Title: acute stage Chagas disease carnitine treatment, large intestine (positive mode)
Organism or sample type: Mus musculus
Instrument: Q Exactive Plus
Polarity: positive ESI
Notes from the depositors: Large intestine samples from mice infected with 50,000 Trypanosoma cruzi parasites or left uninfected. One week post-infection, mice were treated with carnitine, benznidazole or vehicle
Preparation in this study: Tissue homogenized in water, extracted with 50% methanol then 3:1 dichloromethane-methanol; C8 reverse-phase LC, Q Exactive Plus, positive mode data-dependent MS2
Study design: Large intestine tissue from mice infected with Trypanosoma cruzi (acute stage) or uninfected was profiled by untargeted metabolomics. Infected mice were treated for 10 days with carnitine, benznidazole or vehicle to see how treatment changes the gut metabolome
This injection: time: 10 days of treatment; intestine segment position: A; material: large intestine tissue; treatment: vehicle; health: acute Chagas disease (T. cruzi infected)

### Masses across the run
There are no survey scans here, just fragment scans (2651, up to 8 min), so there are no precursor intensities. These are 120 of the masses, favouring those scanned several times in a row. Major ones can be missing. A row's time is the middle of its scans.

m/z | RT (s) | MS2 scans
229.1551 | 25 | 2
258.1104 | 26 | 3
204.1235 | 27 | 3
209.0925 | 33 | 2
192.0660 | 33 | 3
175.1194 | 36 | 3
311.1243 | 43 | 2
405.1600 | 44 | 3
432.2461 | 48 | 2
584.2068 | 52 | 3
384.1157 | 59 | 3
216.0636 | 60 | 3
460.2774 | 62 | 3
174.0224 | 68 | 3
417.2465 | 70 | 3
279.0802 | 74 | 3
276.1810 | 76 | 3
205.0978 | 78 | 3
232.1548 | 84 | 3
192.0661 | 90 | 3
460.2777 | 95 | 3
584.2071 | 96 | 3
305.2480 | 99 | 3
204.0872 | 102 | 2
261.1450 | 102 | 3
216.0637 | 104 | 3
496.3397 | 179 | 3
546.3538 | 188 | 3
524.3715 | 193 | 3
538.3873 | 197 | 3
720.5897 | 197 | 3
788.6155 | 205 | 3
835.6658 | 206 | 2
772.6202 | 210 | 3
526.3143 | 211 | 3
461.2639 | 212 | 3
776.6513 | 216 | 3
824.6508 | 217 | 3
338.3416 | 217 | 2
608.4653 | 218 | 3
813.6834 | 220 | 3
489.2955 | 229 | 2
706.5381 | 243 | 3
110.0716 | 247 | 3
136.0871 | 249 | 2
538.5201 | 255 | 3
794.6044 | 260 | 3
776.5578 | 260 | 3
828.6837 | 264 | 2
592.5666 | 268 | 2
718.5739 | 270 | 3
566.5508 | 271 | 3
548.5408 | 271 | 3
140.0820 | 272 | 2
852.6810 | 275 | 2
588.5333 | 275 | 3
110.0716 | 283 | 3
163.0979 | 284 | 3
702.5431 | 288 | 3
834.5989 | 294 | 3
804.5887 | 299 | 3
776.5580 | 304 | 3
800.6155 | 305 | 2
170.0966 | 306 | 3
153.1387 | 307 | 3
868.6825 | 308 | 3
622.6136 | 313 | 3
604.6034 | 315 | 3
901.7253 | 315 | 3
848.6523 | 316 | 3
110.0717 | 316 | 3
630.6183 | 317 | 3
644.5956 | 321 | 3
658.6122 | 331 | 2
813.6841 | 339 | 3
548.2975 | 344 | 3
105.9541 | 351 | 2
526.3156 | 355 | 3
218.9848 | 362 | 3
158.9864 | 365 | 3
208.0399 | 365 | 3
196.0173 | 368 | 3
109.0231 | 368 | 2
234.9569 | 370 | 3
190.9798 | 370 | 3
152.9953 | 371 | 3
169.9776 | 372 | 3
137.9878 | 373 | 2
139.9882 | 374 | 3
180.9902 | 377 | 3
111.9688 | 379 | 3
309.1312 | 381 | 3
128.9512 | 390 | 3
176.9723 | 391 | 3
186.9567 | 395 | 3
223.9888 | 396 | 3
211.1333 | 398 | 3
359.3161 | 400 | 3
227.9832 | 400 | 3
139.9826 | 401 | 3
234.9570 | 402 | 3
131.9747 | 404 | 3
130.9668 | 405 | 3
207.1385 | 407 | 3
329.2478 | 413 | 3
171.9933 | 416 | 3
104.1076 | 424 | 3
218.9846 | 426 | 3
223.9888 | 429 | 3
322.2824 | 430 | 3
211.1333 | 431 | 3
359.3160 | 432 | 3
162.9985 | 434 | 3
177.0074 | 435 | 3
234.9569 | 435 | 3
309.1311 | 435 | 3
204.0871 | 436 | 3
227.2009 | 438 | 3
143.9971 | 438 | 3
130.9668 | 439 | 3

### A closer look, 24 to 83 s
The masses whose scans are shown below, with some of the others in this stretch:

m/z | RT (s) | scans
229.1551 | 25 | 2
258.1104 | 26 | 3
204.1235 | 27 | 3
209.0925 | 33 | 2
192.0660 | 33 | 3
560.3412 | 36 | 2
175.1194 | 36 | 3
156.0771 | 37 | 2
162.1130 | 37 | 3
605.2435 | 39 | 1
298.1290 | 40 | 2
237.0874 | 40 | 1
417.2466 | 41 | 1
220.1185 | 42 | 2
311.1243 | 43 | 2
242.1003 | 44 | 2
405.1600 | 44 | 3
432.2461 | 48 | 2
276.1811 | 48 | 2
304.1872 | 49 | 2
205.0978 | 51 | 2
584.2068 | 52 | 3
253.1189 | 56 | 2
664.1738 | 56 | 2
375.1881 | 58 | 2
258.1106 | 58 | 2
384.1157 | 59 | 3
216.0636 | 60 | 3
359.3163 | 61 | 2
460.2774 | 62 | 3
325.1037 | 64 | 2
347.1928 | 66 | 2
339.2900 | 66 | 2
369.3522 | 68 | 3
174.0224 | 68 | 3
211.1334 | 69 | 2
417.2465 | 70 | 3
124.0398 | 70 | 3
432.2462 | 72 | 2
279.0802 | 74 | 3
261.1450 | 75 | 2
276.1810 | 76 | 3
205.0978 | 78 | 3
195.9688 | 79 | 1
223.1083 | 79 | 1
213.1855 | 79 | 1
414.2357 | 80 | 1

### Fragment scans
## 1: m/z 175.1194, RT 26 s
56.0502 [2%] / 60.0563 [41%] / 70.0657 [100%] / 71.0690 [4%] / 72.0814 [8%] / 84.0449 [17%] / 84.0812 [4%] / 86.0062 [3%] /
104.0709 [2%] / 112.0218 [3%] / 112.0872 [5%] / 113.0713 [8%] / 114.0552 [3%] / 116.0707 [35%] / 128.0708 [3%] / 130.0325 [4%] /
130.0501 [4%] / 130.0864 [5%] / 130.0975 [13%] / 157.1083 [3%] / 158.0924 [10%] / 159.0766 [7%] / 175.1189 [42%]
[M+H]+ of C6H14N4O2. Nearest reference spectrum Arginine, N=C(N)NCCCC(N)C(=O)O; the fit is partial, so an isomer is as likely.
Peaks:
70.0657: C4H8N+
72.0814: C4H10N+
112.0872: C5H10N3+ loss of CH5NO2
116.0707: C5H10NO2+ loss of CH5N3
130.0975: C5H12N3O+ loss of CH3NO
158.0924: C6H12N3O2+ loss of NH3
175.1189: C6H15N4O2+ precursor

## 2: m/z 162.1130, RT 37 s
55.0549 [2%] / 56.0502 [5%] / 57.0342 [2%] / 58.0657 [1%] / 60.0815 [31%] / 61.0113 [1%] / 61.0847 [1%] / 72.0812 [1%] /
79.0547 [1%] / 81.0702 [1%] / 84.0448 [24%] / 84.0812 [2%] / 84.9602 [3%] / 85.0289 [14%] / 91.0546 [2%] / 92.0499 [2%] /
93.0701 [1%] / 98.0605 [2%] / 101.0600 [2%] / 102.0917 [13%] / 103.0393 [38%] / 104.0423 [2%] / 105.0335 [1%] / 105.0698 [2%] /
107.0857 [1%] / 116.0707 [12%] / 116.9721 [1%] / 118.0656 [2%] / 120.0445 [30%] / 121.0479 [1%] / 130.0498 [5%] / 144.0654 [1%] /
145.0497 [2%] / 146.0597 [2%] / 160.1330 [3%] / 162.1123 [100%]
Ion formula C7H16NO3+; adduct and structure open.
Peaks:
56.0502: C3H6N+
57.0342: C3H5O+
60.0815: C3H10N+
84.0448: C4H6NO+
84.0812: C5H10N+ loss of C2H6O3
85.0289: C4H5O2+
91.0546: C7H7+
92.0499: C6H6N+
98.0605: C5H8NO+
101.0600: C5H9O2+ loss of C2H7NO
102.0917: C5H12NO+ loss of C2H4O2
103.0393: C4H7O3+ loss of C3H9N
116.0707: C5H10NO2+ loss of C2H6O
162.1123: C7H16NO3+ precursor

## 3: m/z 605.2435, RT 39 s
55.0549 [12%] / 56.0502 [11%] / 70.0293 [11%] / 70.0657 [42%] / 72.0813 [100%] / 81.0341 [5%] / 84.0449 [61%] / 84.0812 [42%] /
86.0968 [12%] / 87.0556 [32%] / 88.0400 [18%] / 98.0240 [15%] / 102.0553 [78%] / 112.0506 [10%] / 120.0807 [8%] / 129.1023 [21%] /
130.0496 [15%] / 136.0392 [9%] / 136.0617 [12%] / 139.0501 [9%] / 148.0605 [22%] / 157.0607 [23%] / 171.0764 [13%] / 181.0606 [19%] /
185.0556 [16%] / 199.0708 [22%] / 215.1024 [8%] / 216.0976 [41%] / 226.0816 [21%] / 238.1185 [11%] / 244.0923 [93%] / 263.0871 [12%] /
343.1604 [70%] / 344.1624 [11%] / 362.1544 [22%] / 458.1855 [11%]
Likely formula C23H36N6O13 ([M+H]+, ion C23H37N6O13+).
Ranked candidates for C23H36N6O13 [M+H]+:
CC(C)C(NC(=O)C(CCC(=O)O)NC(=O)C(N)CC(N)=O)C(=O)NC(CC(=O)O)C(=O)NC(CCC(=O)O)C(=O)O (in silico): 0.17
CC(C)C(NC(=O)C(CCC(=O)O)NC(=O)C(N)CC(N)=O)C(=O)NC(CCC(=O)O)C(=O)NC(CC(=O)O)C(=O)O (in silico): 0.04
not listed: 0.79
Peaks:
55.0549: C4H7+
56.0502: C3H6N+
70.0293: C3H4NO+
70.0657: C4H8N+
72.0813: C4H10N+
81.0341: C5H5O+
84.0449: C4H6NO+
84.0812: C5H10N+
86.0968: C5H12N+
87.0556: C3H7N2O+
88.0400: C3H6NO2+
98.0240: C4H4NO2+
102.0553: C4H8NO2+
112.0506: C4H6N3O+
120.0807: C8H10N+
129.1023: C6H13N2O+
130.0496: C5H8NO3+
136.0392: C7H6NO2+
139.0501: C6H7N2O2+
148.0605: C5H10NO4+
157.0607: C6H9N2O3+
171.0764: C7H11N2O3+
181.0606: C8H9N2O3+
185.0556: C7H9N2O4+
215.1024: C9H15N2O4+
216.0976: C8H14N3O4+
238.1185: C11H16N3O3+

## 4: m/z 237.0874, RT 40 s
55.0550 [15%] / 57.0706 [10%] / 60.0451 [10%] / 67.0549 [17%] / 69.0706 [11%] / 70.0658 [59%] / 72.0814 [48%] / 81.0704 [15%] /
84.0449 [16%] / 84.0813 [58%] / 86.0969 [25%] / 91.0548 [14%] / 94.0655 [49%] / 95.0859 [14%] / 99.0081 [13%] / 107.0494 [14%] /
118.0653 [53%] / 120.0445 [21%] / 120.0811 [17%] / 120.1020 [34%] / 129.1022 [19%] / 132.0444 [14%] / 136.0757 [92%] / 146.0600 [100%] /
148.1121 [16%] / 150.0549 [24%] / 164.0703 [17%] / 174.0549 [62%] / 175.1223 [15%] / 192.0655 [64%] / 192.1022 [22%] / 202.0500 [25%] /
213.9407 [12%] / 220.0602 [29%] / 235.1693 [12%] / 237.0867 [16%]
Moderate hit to Formylkynurenine, c1ccc(NC=O)c(C(=O)CC(N)C(=O)O)c1; C11H12N2O4 as [M+H]+. The formula is firmer than the structure.
Peaks:
70.0658: C4H8N+
84.0813: C5H10N+
91.0548: C7H7+
94.0655: C6H8N+
99.0081: C4H3O3+
118.0653: C8H8N+
120.0445: C7H6NO+
132.0444: C8H6NO+
136.0757: C8H10NO+
146.0600: C9H8NO+ loss of C2H5NO3
150.0549: C8H8NO2+ loss of C3H5NO2
164.0703: C9H10NO2+ loss of C2H3NO2
174.0549: C10H8NO2+ loss of CH5NO2
192.0655: C10H10NO3+ loss of CH3NO
202.0500: C11H8NO3+ loss of H2O + NH3
220.0602: C11H10NO4+ loss of NH3
237.0867: C11H13N2O4+ precursor

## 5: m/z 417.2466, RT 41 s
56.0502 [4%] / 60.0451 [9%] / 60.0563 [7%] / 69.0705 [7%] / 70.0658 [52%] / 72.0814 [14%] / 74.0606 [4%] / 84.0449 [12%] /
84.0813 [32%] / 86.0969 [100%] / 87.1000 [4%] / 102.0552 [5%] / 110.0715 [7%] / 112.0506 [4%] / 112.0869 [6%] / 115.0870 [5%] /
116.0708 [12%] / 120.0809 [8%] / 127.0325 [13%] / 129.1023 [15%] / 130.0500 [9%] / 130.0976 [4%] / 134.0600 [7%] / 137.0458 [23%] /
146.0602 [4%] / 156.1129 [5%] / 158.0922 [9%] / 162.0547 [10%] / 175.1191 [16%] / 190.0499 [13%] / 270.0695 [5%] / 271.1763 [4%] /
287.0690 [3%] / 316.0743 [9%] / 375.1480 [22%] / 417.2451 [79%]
Likely formula C17H32N6O6 ([M+H]+, ion C17H33N6O6+).
Peaks:
56.0502: C3H6N+
60.0451: C2H6NO+
69.0705: C5H9+
70.0658: C4H8N+
72.0814: C4H10N+
84.0449: C4H6NO+
84.0813: C5H10N+
86.0969: C5H12N+
102.0552: C4H8NO2+
110.0715: C5H8N3+
112.0506: C4H6N3O+
112.0869: C5H10N3+
115.0870: C5H11N2O+
116.0708: C5H10NO2+
120.0809: C8H10N+
129.1023: C6H13N2O+
130.0500: C5H8NO3+
134.0600: C8H8NO+
137.0458: C5H5N4O+
156.1129: C7H14N3O+
158.0922: C6H12N3O2+
162.0547: C9H8NO2+
175.1191: C6H15N4O2+
190.0499: C10H8NO3+
417.2451: C17H33N6O6+ precursor

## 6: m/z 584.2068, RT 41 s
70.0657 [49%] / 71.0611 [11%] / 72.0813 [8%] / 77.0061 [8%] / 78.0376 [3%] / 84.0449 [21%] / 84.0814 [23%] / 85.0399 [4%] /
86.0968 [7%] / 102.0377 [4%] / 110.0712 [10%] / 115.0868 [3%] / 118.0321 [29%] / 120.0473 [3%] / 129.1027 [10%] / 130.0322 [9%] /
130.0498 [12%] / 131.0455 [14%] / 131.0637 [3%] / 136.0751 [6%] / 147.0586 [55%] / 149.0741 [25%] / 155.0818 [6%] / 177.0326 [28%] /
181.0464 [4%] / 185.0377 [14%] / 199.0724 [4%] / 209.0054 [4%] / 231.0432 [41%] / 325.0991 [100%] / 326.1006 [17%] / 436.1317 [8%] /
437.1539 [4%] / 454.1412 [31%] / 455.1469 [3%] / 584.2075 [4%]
Likely formula C21H37N5O10S2 ([M+H]+, ion C21H38N5O10S2+).
Ranked candidates for C21H37N5O10S2 [M+H]+:
CC(C)(CO)C(O)C(=O)NCCC(=O)NCCSSCC(NC(=O)CCC(N)C(=O)O)C(=O)NCC(=O)O (in silico): 0.23
not listed: 0.77
Peaks:
70.0657: C4H8N+
71.0611: C3H7N2+
72.0813: C4H10N+
77.0061: C2H5OS+
84.0449: C4H6NO+
84.0814: C5H10N+
86.0968: C5H12N+
102.0377: C4H8NS+
110.0712: C5H8N3+
118.0321: C4H8NOS+
129.1027: C6H13N2O+
130.0322: C5H8NOS+
130.0498: C5H8NO3+
131.0455: C4H7N2O3+
147.0586: C5H11N2OS+
149.0741: C5H13N2OS+
155.0818: C7H11N2O2+
185.0377: C7H9N2O2S+
199.0724: C8H11N2O4+
584.2075: C21H38N5O10S2+ precursor

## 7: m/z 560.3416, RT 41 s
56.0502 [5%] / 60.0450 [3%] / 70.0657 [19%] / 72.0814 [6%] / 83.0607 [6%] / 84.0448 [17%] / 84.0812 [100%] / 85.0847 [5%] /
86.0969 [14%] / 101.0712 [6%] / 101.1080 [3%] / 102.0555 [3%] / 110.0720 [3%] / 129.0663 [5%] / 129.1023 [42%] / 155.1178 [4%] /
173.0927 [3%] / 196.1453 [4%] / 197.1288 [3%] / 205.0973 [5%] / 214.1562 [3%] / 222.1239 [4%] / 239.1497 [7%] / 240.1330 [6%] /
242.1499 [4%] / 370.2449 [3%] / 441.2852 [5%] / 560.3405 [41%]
Likely formula C24H45N7O8 ([M+H]+, ion C24H46N7O8+).
Ranked candidates for C24H45N7O8 [M+H]+:
CC(C)CC(NC(=O)C(CCC(N)=O)NC(=O)C(N)CCCCN)C(=O)NC(C)C(=O)NC(C(=O)O)C(C)O (in silico): 0.12
not listed: 0.88
Peaks:
56.0502: C3H6N+
70.0657: C4H8N+
72.0814: C4H10N+
83.0607: C4H7N2+
84.0448: C4H6NO+
84.0812: C5H10N+
86.0969: C5H12N+
101.0712: C4H9N2O+
129.0663: C5H9N2O2+
129.1023: C6H13N2O+
196.1453: C10H18N3O+
205.0973: C11H13N2O2+
560.3405: C24H46N7O8+ precursor

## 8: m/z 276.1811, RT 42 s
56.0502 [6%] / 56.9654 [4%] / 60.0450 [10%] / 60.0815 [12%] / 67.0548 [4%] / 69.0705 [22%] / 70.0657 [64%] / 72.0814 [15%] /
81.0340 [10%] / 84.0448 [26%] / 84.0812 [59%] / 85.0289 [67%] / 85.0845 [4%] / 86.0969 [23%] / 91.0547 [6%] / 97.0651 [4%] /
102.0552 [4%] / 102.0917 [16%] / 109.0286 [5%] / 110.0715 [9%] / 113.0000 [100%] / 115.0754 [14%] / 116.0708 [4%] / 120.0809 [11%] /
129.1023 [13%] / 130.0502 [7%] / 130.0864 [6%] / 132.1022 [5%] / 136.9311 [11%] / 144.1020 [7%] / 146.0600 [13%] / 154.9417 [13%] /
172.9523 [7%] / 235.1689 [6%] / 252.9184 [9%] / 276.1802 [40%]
Fragments are those of a acylcarnitine. Mass fits CAR 6:0;O, C13H25NO5, as [M+H]+.
Peaks:
56.0502: C3H6N+
60.0450: C2H6NO+
60.0815: C3H10N+
69.0705: C5H9+
70.0657: C4H8N+
72.0814: C4H10N+
81.0340: C5H5O+
84.0448: C4H6NO+
84.0812: C5H10N+
85.0289: C4H5O2+
86.0969: C5H12N+
91.0547: C7H7+
97.0651: C6H9O+
102.0552: C4H8NO2+
102.0917: C5H12NO+
109.0286: C6H5O2+
115.0754: C6H11O2+
116.0708: C5H10NO2+
120.0809: C8H10N+
130.0502: C5H8NO3+
130.0864: C6H12NO2+
132.1022: C6H14NO2+
144.1020: C7H14NO2+
146.0600: C9H8NO+
276.1802: C13H26NO5+ precursor

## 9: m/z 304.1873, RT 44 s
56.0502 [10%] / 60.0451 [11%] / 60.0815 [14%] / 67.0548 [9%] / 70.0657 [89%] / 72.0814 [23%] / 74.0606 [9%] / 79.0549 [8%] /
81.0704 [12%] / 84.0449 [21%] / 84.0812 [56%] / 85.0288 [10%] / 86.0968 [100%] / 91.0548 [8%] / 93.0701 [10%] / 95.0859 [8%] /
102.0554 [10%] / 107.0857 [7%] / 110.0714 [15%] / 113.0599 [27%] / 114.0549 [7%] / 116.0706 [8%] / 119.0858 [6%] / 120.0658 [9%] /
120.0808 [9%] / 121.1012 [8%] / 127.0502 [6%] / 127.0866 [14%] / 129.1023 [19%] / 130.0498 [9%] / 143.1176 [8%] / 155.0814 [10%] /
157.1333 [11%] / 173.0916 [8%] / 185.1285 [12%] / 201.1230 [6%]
Likely formula C13H25N3O5 ([M+H]+, ion C13H26N3O5+).
Peaks:
56.0502: C3H6N+
60.0451: C2H6NO+
60.0815: C3H10N+
67.0548: C5H7+
70.0657: C4H8N+
72.0814: C4H10N+
74.0606: C3H8NO+
79.0549: C6H7+
81.0704: C6H9+
84.0449: C4H6NO+
84.0812: C5H10N+
85.0288: C4H5O2+
86.0968: C5H12N+
91.0548: C7H7+
93.0701: C7H9+
95.0859: C7H11+
102.0554: C4H8NO2+
107.0857: C8H11+
110.0714: C5H8N3+
113.0599: C6H9O2+
114.0549: C5H8NO2+
116.0706: C5H10NO2+
119.0858: C9H11+
120.0658: C4H10NO3+
120.0808: C8H10N+
121.1012: C9H13+
127.0502: C5H7N2O2+
127.0866: C6H11N2O+
129.1023: C6H13N2O+
130.0498: C5H8NO3+
143.1176: C7H15N2O+
155.0814: C7H11N2O2+
157.1333: C8H17N2O+
173.0916: C7H13N2O3+
185.1285: C9H17N2O2+
201.1230: C9H17N2O3+

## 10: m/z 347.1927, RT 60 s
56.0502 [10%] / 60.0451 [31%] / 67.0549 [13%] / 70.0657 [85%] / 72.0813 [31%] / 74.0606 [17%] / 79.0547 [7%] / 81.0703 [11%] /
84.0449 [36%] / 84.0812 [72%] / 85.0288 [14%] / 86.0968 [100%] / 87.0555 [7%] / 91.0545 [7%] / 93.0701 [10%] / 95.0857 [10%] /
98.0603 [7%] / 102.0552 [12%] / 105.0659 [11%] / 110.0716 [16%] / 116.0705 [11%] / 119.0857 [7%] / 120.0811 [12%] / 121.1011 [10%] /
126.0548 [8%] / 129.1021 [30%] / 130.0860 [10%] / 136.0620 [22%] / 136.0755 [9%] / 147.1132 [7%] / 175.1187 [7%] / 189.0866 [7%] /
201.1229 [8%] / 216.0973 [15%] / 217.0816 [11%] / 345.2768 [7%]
Likely formula C14H26N4O6 ([M+H]+, ion C14H27N4O6+).
Peaks:
56.0502: C3H6N+
60.0451: C2H6NO+
67.0549: C5H7+
70.0657: C4H8N+
72.0813: C4H10N+
74.0606: C3H8NO+
79.0547: C6H7+
81.0703: C6H9+
84.0449: C4H6NO+
84.0812: C5H10N+
85.0288: C4H5O2+
86.0968: C5H12N+
87.0555: C3H7N2O+
91.0545: C7H7+
93.0701: C7H9+
95.0857: C7H11+
98.0603: C5H8NO+
102.0552: C4H8NO2+
105.0659: C3H9N2O2+
110.0716: C5H8N3+
116.0705: C5H10NO2+
119.0857: C9H11+
120.0811: C8H10N+
121.1011: C9H13+
126.0548: C6H8NO2+
129.1021: C6H13N2O+
130.0860: C6H12NO2+
136.0755: C8H10NO+
147.1132: C6H15N2O2+
175.1187: C6H15N4O2+
189.0866: C7H13N2O4+
201.1229: C9H17N2O3+
216.0973: C8H14N3O4+
217.0816: C8H13N2O5+

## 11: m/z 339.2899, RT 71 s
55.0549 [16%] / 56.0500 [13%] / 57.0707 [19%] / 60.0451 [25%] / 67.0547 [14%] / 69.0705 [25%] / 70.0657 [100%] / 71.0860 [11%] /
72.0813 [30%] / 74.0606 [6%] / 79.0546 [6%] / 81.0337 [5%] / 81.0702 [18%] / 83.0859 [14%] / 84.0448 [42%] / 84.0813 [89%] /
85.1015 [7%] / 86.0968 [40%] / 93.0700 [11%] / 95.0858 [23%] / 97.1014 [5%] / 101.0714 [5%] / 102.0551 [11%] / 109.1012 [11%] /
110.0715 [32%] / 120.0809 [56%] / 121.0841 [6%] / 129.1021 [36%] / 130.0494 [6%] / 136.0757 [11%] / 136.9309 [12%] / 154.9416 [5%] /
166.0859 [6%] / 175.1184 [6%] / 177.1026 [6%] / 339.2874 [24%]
Low-mass fragments fit 130.0494 C5H8NO3+, 120.0809 C8H10N+, 109.1012 C8H13+, 102.0551 C4H8NO2+, 97.1014 C7H13+, 95.0858 C7H11+, 93.0700 C7H9+, 86.0968 C5H12N+, 85.1015 C6H13+, 84.0813 C5H10N+, 84.0448 C4H6NO+, 83.0859 C6H11+, 81.0702 C6H9+, 79.0546 C6H7+, 74.0606 C3H8NO+, 72.0813 C4H10N+, 71.0860 C5H11+, 70.0657 C4H8N+, 69.0705 C5H9+, 67.0547 C5H7+, 60.0451 C2H6NO+, 57.0707 C4H9+, 56.0500 C3H6N+, 55.0549 C4H7+. No confident formula. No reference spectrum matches.

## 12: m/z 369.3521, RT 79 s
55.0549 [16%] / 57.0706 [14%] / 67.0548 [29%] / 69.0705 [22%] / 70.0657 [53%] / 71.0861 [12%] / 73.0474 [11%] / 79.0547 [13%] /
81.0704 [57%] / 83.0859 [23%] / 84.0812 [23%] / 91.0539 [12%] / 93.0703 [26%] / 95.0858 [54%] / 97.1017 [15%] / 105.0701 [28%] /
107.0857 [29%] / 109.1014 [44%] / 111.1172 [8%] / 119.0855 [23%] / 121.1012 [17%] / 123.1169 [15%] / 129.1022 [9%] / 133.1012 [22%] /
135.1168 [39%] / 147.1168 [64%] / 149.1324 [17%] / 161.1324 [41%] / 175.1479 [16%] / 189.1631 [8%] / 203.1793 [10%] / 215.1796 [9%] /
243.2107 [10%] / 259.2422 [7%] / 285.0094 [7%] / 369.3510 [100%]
Low-mass fragments fit 161.1324 C12H17+, 149.1324 C11H17+, 147.1168 C11H15+, 135.1168 C10H15+, 133.1012 C10H13+, 123.1169 C9H15+, 121.1012 C9H13+, 119.0855 C9H11+, 111.1172 C8H15+, 109.1014 C8H13+, 107.0857 C8H11+, 105.0701 C8H9+, 97.1017 C7H13+, 95.0858 C7H11+, 93.0703 C7H9+, 91.0539 C7H7+, 84.0812 C5H10N+, 83.0859 C6H11+, 81.0704 C6H9+, 79.0547 C6H7+, 71.0861 C5H11+, 70.0657 C4H8N+, 69.0705 C5H9+, 67.0548 C5H7+, 57.0706 C4H9+, 55.0549 C4H7+. No confident formula. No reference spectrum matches.

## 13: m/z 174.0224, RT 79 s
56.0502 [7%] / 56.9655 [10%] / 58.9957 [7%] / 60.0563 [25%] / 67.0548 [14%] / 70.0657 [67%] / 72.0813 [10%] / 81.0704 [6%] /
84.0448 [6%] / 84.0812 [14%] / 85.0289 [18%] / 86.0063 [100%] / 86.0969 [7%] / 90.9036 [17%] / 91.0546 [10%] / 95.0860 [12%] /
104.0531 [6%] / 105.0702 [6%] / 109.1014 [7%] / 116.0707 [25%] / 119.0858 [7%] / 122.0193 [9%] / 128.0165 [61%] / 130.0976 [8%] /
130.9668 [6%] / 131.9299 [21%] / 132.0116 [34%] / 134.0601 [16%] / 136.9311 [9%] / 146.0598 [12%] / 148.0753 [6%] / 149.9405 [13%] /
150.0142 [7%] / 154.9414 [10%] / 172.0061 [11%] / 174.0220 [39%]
Best ion formula, uncertain: C6H8NO3S+. The call may need more than this one scan.
Ranked candidates for C6H7NO3S [M+H]+:
7-oxo-4-thia-1-azabicyclo[3.2.0]heptane-2-carboxylic acid, O=C(O)C1CSC2CC(=O)N21: 0.12
CC(=O)C1=NC(C(=O)O)CS1 (in silico): 0.12
7-oxo-4-thia-1-azabicyclo[3.2.0]heptane-3-carboxylic acid, O=C(O)C1CN2C(=O)CC2S1: 0.03
not listed: 0.73
Peaks:
56.0502: C3H6N+
58.9957: C2H3S+
67.0548: C5H7+
70.0657: C4H8N+
84.0448: C4H6NO+ loss of C2H2O2S
85.0289: C4H5O2+ loss of C2H3NOS
86.0063: C3H4NS+ loss of C3H4O3
128.0165: C5H6NOS+ loss of CH2O2
132.0116: C4H6NO2S+ loss of C2H2O
174.0220: C6H8NO3S+ precursor

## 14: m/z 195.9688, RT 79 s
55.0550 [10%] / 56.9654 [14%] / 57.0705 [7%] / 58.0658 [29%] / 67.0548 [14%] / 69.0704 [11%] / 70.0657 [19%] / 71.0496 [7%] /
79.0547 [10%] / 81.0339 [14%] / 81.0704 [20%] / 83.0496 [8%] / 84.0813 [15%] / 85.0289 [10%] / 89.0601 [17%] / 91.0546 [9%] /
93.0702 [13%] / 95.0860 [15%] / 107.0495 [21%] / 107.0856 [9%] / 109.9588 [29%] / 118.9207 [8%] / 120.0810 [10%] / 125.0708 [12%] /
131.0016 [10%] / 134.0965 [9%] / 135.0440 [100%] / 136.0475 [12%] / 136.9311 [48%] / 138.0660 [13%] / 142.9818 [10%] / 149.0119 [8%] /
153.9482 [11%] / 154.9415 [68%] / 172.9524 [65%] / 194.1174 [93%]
No confident formula. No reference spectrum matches.

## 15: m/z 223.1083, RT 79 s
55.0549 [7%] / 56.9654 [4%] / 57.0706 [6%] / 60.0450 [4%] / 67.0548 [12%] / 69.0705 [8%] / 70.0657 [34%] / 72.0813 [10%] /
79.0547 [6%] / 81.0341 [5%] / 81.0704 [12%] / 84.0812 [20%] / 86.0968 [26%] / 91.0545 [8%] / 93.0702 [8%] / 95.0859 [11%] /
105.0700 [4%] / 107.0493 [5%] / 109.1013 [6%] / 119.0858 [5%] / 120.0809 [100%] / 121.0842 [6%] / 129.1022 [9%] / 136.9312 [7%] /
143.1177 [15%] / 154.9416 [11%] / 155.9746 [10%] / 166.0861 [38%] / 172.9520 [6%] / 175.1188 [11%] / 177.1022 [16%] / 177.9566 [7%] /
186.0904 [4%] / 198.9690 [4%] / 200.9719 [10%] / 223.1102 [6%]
[M+H]+ of C11H14N2O3; probably Glycyl-phenylalanine, NCC(=O)NC(Cc1ccccc1)C(=O)O or a near isomer.
Peaks:
55.0549: C4H7+
57.0706: C4H9+
67.0548: C5H7+
69.0705: C5H9+
70.0657: C4H8N+
72.0813: C4H10N+
79.0547: C6H7+
81.0341: C5H5O+
81.0704: C6H9+
84.0812: C5H10N+
86.0968: C5H12N+
91.0545: C7H7+
93.0702: C7H9+
95.0859: C7H11+
107.0493: C7H7O+
109.1013: C8H13+
119.0858: C9H11+
120.0809: C8H10N+
166.0861: C9H12NO2+ loss of C2H3NO
177.1022: C10H13N2O+ loss of CH2O2
223.1102: C11H15N2O3+ precursor

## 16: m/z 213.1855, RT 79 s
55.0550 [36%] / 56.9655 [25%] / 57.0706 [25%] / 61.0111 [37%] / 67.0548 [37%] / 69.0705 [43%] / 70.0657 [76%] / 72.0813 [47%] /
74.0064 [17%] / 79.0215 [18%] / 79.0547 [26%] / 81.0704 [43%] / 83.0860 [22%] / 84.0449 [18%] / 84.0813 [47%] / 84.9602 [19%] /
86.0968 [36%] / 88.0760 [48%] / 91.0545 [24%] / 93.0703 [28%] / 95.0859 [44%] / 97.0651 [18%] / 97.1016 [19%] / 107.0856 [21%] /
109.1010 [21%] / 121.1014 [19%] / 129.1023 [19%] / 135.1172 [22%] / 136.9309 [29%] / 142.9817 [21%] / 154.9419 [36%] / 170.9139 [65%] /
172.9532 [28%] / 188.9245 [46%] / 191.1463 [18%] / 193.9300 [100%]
Low-mass fragments fit 109.1010 C8H13+, 97.1016 C7H13+, 95.0859 C7H11+, 83.0860 C6H11+, 81.0704 C6H9+, 69.0705 C5H9+, 67.0548 C5H7+, 57.0706 C4H9+, 55.0550 C4H7+. No confident formula. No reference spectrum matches.

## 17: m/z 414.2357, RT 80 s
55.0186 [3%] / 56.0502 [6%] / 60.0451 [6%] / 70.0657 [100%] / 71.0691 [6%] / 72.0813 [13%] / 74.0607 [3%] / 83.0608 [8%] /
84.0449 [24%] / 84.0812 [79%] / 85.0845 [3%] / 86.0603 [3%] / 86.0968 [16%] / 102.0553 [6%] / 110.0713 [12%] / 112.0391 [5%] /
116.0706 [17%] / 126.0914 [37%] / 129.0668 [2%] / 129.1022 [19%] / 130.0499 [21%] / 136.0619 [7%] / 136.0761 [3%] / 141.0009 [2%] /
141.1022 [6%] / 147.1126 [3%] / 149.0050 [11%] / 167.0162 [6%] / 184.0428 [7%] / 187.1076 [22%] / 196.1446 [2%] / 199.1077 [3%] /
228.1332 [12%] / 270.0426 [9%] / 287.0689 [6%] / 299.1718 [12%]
Likely formula C18H31N5O6 ([M+H]+, ion C18H32N5O6+). A better scan would help confirm this.
Peaks:
56.0502: C3H6N+
60.0451: C2H6NO+
70.0657: C4H8N+
72.0813: C4H10N+
83.0608: C4H7N2+
84.0449: C4H6NO+
84.0812: C5H10N+
86.0968: C5H12N+
102.0553: C4H8NO2+
110.0713: C5H8N3+
112.0391: C5H6NO2+
116.0706: C5H10NO2+
126.0914: C7H12NO+
129.1022: C6H13N2O+
130.0499: C5H8NO3+
136.0619: C5H6N5+
141.1022: C7H13N2O+
187.1076: C8H15N2O3+
299.1718: C13H23N4O4+

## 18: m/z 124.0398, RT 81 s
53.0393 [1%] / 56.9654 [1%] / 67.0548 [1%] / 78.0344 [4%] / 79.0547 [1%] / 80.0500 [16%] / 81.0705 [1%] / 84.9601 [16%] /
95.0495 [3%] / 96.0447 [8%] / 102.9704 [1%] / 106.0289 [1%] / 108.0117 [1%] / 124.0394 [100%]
[M+H]+ of C6H5NO2; probably nicotinic acid, O=C(O)c1cccnc1 or a near isomer. Class: Pyridines and derivatives.
Ranked candidates for C6H5NO2 [M+H]+:
nicotinic acid, O=C(O)c1cccnc1: 0.46
not listed: 0.54
Peaks:
78.0344: C5H4N+ loss of CH2O2
80.0500: C5H6N+ loss of CO2
96.0447: C5H6NO+ loss of CO
124.0394: C6H6NO2+ precursor

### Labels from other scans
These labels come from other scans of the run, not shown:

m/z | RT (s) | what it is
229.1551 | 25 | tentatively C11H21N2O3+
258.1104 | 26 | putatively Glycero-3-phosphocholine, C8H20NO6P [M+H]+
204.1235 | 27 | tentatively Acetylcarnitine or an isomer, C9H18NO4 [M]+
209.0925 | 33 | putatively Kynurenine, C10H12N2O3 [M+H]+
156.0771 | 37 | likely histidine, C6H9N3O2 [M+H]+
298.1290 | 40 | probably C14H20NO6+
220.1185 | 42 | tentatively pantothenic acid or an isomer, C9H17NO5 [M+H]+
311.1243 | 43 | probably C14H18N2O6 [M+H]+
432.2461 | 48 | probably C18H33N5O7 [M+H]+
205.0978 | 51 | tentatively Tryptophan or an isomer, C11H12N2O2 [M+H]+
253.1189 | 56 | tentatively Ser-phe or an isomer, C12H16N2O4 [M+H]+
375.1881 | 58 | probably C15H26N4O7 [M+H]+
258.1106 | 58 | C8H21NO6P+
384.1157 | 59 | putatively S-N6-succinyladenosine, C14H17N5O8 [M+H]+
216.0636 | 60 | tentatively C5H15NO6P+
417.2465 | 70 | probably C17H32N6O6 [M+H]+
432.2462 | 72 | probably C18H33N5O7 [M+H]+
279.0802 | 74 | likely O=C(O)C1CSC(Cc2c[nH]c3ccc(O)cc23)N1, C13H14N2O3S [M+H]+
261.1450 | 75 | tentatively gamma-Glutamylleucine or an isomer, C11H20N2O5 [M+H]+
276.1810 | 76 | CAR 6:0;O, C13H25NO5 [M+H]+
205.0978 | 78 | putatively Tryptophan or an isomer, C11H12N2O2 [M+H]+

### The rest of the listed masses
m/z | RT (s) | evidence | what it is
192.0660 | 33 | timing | probably [M+H-NH3]+ of the molecule that gives 209.0925 (putatively Kynurenine)
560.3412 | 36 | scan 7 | probably C24H45N7O8 [M+H]+
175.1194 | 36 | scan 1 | tentatively Arginine or an isomer, C6H14N4O2 [M+H]+
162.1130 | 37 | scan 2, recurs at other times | C7H16NO3+ (perhaps background, or a peak's tail)
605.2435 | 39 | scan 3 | probably C23H36N6O13 [M+H]+
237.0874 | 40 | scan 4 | tentatively Formylkynurenine or an isomer, C11H12N2O4 [M+H]+
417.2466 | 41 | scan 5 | probably C17H32N6O6 [M+H]+
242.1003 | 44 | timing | probably [M+Na]+ of the molecule that gives 220.1185 (tentatively pantothenic acid or an isomer)
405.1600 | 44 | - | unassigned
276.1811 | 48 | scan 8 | CAR 6:0;O, C13H25NO5 [M+H]+
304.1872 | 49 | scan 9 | probably C13H25N3O5 [M+H]+
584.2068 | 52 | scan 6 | probably C21H37N5O10S2 [M+H]+
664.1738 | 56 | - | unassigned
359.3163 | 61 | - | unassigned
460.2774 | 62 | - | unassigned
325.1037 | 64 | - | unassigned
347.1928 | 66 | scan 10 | probably C14H26N4O6 [M+H]+
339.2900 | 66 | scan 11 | unassigned
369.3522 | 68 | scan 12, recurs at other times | unassigned (perhaps background, or a peak's tail)
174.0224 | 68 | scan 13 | tentatively C6H8NO3S+
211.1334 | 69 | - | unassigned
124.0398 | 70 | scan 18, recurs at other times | likely nicotinic acid or an isomer, C6H5NO2 [M+H]+ (perhaps background, or a peak's tail)
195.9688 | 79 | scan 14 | unassigned
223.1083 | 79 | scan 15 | likely Glycyl-phenylalanine or an isomer, C11H14N2O3 [M+H]+
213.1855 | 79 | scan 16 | unassigned
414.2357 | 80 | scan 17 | probably C18H31N5O6 [M+H]+

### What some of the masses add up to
- At 33 s, 2 masses probably come from one molecule, putatively Kynurenine (C10H12N2O3): 209.0925 [M+H]+ and 192.0660 [M+H-NH3]+.
- At 42 s, 2 masses probably come from one molecule, tentatively pantothenic acid or an isomer (C9H17NO5): 220.1185 [M+H]+ and 242.1003 [M+Na]+.